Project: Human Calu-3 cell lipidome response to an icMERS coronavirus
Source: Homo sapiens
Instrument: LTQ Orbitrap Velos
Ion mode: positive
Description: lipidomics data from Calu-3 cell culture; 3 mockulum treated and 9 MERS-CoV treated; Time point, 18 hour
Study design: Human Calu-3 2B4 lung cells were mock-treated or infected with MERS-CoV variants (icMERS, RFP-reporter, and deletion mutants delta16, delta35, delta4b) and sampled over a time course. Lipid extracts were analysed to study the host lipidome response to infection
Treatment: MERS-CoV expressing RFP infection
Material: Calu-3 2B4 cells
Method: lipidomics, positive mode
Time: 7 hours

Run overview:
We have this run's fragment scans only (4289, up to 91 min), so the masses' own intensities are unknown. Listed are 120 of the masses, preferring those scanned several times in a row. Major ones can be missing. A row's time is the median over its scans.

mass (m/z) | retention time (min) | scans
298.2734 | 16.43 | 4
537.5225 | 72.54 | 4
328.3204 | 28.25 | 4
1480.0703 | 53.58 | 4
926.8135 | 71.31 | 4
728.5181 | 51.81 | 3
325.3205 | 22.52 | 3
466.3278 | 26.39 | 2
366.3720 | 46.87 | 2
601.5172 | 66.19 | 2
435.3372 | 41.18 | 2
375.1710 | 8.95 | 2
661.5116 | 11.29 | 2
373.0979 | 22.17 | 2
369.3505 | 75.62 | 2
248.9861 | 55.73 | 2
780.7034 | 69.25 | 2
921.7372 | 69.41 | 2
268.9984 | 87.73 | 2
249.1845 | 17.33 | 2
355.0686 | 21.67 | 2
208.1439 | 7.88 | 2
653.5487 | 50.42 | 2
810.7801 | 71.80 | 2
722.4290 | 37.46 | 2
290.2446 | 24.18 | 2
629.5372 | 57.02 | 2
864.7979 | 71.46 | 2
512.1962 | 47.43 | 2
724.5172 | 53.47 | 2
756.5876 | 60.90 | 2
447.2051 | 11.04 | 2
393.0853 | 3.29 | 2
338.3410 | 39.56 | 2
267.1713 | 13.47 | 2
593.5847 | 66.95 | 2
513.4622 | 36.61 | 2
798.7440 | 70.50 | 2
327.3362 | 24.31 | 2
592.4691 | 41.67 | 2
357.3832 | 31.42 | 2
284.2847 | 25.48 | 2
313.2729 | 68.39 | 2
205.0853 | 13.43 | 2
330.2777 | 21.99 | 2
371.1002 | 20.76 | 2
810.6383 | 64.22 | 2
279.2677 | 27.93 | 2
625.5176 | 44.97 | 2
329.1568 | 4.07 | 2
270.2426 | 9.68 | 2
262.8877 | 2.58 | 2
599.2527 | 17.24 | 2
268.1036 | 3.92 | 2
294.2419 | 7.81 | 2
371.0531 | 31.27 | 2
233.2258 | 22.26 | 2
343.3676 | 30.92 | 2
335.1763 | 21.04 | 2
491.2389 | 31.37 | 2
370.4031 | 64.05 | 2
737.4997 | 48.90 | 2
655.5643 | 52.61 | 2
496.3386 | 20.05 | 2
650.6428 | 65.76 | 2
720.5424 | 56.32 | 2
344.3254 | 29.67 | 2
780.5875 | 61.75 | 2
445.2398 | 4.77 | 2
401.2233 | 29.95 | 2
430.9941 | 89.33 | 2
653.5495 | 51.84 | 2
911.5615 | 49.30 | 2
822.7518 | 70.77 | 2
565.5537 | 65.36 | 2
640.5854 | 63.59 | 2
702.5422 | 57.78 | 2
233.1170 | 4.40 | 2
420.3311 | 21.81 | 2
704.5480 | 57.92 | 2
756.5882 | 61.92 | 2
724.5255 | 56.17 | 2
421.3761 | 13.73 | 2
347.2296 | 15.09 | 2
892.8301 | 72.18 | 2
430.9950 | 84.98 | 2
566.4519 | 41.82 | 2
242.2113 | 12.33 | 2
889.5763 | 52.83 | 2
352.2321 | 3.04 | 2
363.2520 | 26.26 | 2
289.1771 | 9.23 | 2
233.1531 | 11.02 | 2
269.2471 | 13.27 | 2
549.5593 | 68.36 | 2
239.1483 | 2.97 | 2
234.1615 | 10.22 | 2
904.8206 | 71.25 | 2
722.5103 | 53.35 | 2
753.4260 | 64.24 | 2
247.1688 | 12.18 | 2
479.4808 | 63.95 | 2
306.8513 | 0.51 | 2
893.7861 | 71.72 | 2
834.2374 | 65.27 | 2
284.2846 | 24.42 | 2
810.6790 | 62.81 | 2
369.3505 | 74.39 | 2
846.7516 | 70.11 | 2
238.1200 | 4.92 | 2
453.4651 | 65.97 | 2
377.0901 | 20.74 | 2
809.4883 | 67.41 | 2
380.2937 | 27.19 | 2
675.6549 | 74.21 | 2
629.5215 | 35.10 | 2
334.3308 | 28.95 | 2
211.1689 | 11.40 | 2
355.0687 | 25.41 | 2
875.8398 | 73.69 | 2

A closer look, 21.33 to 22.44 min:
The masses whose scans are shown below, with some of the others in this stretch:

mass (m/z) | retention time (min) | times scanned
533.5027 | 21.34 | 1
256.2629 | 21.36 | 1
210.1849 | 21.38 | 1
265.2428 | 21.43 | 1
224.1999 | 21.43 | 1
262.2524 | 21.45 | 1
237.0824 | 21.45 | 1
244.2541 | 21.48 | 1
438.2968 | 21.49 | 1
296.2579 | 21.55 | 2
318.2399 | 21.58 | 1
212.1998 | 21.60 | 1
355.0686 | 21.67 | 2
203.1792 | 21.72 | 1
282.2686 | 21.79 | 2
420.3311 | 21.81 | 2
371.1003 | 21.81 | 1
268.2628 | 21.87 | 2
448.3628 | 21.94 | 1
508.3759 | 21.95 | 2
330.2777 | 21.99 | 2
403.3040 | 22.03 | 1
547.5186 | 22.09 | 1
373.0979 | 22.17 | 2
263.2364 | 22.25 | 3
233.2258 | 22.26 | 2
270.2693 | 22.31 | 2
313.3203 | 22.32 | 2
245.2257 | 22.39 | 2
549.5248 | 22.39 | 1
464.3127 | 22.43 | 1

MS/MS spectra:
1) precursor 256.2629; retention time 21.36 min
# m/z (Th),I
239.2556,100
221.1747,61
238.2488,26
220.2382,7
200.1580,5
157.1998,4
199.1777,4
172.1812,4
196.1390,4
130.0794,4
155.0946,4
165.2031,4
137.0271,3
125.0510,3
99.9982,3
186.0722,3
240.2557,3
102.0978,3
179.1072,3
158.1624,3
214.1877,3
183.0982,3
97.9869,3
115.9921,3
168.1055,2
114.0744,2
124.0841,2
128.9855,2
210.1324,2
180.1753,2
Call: Tentative composition C16H34NO+.

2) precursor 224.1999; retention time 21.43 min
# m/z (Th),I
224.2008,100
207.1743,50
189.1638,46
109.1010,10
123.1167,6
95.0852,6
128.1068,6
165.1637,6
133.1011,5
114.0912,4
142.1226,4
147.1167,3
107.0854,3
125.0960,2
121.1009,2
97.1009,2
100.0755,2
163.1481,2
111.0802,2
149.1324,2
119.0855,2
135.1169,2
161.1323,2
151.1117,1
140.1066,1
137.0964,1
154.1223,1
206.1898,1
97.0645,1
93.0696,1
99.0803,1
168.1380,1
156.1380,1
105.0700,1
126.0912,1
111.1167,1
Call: Tentatively the lipid FA 14:2 amide (C14H25NO, [M+H]+). (p = 0.75).
Peak assignments: 95.0852 = C7H11+ (C7H15NO lost) | 97.1009 = C7H13+ (C7H13NO lost) | 100.0755 = C5H10NO+ (C9H16 lost) | 107.0854 = C8H11+ (C6H15NO lost) | 109.1010 = C8H13+ (C6H13NO lost) | 114.0912 = C6H12NO+ (C8H14 lost) | 121.1009 = C9H13+ (C5H13NO lost) | 123.1167 = C9H15+ (C5H11NO lost) | 125.0960 = C8H13O+ (C6H13N lost) | 128.1068 = C7H14NO+ (C7H12 lost) | 142.1226 = C8H16NO+ (C6H10 lost) | 147.1167 = C11H15+ | 163.1481 = C12H19+ (C2H7NO lost) | 165.1637 = C12H21+ (C2H5NO lost) | 189.1638 = C14H21+ (H2O + NH3 lost) | 207.1743 = C14H23O+ (NH3 lost) | 224.2008 = C14H26NO+ precursor

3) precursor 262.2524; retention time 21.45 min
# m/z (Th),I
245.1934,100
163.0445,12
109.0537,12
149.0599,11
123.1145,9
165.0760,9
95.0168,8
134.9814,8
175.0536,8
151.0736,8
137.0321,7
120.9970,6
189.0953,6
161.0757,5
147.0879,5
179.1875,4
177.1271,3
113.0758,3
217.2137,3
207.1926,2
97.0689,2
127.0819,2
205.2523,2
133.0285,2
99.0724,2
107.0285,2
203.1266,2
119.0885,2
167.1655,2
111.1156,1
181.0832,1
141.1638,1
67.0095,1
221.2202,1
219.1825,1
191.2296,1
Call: Tentative composition C18H32N+. This scan alone may not settle the call. Some main peaks are unassigned, so the spectrum may be mixed.

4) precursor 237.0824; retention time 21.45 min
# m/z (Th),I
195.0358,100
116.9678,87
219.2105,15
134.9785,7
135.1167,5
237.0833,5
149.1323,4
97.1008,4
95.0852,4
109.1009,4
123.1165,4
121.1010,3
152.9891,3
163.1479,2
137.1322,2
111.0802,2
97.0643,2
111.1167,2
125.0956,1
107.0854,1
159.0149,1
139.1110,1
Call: Reads as inorganic or metal-containing ion. (p = 0.93)

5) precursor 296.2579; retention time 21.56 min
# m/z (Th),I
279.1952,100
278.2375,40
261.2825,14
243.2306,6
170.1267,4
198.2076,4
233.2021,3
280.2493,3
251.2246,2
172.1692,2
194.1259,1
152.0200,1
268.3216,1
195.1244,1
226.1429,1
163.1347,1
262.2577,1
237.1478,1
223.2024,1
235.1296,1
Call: Ion formula C18H34NO2+; adduct and structure open. This scan alone may not settle the call. Some main peaks are unassigned, so the spectrum may be mixed.

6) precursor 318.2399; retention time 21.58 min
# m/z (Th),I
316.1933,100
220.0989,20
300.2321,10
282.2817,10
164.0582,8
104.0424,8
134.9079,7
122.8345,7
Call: Ion formula C18H33NNaO2+; adduct and structure open. This ion alone may not settle the call.

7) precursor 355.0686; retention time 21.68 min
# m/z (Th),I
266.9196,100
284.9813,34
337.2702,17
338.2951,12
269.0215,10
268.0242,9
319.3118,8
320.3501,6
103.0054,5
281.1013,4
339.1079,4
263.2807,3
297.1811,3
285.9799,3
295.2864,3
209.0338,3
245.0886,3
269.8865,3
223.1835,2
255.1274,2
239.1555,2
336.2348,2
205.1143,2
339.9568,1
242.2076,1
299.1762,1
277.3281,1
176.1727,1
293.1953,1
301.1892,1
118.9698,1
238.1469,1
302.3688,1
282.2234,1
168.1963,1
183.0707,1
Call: Reads as siloxane background ion. This scan alone may not settle the call. (p = 0.93)

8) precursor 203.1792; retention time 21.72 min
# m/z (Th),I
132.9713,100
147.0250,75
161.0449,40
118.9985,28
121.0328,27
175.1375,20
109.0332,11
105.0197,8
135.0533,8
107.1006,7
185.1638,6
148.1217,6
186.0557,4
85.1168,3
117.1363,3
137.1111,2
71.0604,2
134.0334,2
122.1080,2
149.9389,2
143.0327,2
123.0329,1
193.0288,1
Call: Ion formula C15H23+; adduct and structure open. This scan alone may not settle the call. Some main peaks are unassigned, so the spectrum may be mixed.

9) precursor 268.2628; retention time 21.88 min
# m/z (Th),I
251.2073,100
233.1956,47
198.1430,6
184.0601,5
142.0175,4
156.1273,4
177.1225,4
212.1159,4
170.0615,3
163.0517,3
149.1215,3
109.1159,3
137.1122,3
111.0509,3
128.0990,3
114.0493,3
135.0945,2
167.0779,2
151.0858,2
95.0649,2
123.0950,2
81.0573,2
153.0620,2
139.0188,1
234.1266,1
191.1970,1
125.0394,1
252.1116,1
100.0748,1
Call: Ion formula C17H34NO+; adduct and structure open. This scan alone may not settle the call. Some main peaks are unassigned, so the spectrum may be mixed.

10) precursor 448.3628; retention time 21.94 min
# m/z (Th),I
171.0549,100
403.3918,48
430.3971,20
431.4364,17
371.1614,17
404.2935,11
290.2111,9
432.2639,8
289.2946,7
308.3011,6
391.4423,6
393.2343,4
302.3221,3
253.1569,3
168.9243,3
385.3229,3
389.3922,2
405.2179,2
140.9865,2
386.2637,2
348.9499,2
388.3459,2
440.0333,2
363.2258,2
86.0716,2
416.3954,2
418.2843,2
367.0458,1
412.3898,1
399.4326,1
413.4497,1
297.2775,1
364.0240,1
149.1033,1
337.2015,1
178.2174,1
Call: Tentative composition C24H50NO6+. This scan alone may not settle the call. Some main peaks are unassigned, so the spectrum may be mixed.

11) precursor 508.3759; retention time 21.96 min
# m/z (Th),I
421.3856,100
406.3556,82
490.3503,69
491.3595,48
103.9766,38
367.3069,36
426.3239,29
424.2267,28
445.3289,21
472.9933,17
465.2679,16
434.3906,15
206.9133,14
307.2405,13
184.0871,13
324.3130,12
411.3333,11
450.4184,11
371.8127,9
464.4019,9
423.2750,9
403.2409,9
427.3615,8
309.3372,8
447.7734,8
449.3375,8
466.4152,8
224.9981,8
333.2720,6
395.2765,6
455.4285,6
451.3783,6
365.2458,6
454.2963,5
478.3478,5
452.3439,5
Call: Tentative composition C26H55NO6P+. This scan alone may not settle the call.

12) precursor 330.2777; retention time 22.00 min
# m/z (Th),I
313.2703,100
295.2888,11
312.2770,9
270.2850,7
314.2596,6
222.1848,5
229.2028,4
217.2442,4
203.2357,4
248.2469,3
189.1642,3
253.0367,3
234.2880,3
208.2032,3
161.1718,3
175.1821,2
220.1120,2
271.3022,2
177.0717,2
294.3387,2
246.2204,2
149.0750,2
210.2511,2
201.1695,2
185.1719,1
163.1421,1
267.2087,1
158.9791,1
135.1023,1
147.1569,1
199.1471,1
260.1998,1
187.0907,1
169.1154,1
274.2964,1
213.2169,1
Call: Ion formula C22H36NO+; adduct and structure open. This scan alone may not settle the call. Some main peaks are unassigned, so the spectrum may be mixed.

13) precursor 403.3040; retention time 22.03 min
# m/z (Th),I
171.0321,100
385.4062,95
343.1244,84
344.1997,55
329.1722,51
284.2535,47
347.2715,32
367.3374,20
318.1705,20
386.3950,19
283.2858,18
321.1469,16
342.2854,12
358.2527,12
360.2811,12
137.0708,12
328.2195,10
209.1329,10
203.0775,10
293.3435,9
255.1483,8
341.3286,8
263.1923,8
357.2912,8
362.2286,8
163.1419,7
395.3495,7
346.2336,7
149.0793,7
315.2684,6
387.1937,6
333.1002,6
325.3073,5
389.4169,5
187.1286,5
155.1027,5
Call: Tentative composition C22H43O6+. This scan alone may not settle the call. Some main peaks are unassigned, so the spectrum may be mixed.

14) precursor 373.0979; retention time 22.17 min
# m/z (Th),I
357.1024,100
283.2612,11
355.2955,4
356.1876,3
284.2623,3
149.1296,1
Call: Ranked ion formulas (unconfirmed): C24H18ClO2+, score 0.08. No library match.

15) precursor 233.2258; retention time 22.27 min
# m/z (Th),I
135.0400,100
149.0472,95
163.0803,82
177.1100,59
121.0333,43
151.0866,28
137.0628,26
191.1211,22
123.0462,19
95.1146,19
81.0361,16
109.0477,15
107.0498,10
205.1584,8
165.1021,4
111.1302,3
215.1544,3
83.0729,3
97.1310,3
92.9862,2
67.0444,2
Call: Ion formula C17H29+; adduct and structure open. This scan alone may not settle the call. Some main peaks are unassigned, so the spectrum may be mixed.

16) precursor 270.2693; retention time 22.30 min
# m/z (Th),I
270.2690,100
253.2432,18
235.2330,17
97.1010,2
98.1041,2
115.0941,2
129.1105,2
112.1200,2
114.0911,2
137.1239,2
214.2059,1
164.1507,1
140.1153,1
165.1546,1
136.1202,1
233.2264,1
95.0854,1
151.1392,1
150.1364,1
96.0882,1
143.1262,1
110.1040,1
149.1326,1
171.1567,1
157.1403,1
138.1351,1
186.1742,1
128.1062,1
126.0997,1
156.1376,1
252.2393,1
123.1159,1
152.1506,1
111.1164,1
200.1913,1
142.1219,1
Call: Losses from the precursor: NH3 to 253.2432, H2O + NH3 to 235.2330. No formula scored well. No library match.

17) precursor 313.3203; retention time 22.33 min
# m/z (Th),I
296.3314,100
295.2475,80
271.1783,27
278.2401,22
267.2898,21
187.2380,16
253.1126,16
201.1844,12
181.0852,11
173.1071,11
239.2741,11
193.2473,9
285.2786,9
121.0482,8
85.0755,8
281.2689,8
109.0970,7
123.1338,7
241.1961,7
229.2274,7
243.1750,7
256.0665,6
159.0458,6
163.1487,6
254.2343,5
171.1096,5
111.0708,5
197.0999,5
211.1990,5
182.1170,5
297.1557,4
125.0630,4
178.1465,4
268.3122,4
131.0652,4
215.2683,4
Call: Ion formula C19H41N2O+; adduct and structure open. This scan alone may not settle the call.

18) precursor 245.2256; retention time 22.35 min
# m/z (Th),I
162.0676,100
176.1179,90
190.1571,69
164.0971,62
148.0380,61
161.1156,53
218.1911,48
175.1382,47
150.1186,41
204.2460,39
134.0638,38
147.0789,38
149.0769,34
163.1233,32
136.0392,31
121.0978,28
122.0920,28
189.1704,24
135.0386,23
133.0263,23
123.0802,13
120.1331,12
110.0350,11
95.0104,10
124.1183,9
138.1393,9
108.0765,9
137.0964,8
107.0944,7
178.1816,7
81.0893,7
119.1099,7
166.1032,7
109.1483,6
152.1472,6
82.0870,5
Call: Ion formula C18H29+; adduct and structure open. This ion alone may not settle the call. Some main peaks are unassigned, so the spectrum may be mixed.

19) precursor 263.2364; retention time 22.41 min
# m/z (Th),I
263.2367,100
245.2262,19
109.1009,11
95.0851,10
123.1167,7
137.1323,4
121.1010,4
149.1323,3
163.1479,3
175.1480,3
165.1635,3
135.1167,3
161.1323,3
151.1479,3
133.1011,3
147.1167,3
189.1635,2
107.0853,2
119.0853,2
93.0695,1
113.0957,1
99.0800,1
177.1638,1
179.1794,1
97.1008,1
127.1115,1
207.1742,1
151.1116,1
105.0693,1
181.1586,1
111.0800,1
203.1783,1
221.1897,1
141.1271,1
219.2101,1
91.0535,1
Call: Probably FA 18:2, C18H32O2, as [M+H-H2O]+. (p = 0.72).
Peak assignments: 93.0695 = C7H9+ (C11H22O lost) | 95.0851 = C7H11+ (C11H20O lost) | 97.1008 = C7H13+ (C11H18O lost) | 99.0800 = C6H11O+ (C12H20 lost) | 107.0853 = C8H11+ (C10H20O lost) | 109.1009 = C8H13+ (C10H18O lost) | 113.0957 = C7H13O+ (C11H18 lost) | 119.0853 = C9H11+ (C9H20O lost) | 121.1010 = C9H13+ (C9H18O lost) | 123.1167 = C9H15+ (C9H16O lost) | 127.1115 = C8H15O+ (C10H16 lost) | 133.1011 = C10H13+ (C8H18O lost) | 135.1167 = C10H15+ (C8H16O lost) | 137.1323 = C10H17+ (C8H14O lost) | 147.1167 = C11H15+ (C7H16O lost) | 149.1323 = C11H17+ (C7H14O lost) | 151.1479 = C11H19+ (C7H12O lost) | 161.1323 = C12H17+ (C6H14O lost) | 163.1479 = C12H19+ (C6H12O lost) | 165.1635 = C12H21+ (C6H10O lost) | 175.1480 = C13H19+ (C5H12O lost) | 177.1638 = C13H21+ (C5H10O lost) | 179.1794 = C13H23+ (C5H8O lost) | 189.1635 = C14H21+ (C4H10O lost) | 207.1742 = C14H23O+ (C4H8 lost) | 245.2262 = C18H29+ (H2O lost) | 263.2367 = C18H31O+ precursor

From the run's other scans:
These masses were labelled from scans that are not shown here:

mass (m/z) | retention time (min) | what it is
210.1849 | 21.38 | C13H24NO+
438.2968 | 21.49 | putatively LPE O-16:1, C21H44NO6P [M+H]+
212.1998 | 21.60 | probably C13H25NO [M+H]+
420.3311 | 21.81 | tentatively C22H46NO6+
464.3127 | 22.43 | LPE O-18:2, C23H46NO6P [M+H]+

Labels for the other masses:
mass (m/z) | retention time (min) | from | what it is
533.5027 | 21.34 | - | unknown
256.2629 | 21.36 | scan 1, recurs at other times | tentatively C16H34NO+ (perhaps background, or a peak's tail)
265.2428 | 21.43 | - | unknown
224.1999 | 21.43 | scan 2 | tentatively FA 14:2 amide, C14H25NO [M+H]+
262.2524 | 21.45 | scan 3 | tentatively C18H32N+ (the spectrum may be mixed)
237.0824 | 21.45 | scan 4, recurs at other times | probably an inorganic or metal-containing ion (perhaps background, or a peak's tail)
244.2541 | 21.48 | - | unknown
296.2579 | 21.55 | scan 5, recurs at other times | probably C18H34NO2+ (the spectrum may be mixed) (perhaps background, or a peak's tail)
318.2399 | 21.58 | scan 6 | probably C18H33NNaO2+
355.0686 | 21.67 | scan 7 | probably a siloxane background ion
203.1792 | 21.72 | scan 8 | probably C15H23+ (the spectrum may be mixed)
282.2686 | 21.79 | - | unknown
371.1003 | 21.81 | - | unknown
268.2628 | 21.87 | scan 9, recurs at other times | probably C17H34NO+ (the spectrum may be mixed) (perhaps background, or a peak's tail)
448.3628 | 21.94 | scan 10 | tentatively C24H50NO6+ (the spectrum may be mixed)
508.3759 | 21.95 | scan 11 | tentatively C26H55NO6P+
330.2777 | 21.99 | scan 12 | probably C22H36NO+ (the spectrum may be mixed)
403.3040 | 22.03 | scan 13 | tentatively C22H43O6+ (the spectrum may be mixed)
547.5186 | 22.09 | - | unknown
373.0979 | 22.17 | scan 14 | unknown
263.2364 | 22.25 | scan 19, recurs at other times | likely FA 18:2, C18H32O2 [M+H-H2O]+ (perhaps background, or a peak's tail)
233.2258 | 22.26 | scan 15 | probably C17H29+ (the spectrum may be mixed)
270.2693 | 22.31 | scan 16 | unknown
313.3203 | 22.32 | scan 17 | probably C19H41N2O+
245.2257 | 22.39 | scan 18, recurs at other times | probably C18H29+ (the spectrum may be mixed) (perhaps background, or a peak's tail)
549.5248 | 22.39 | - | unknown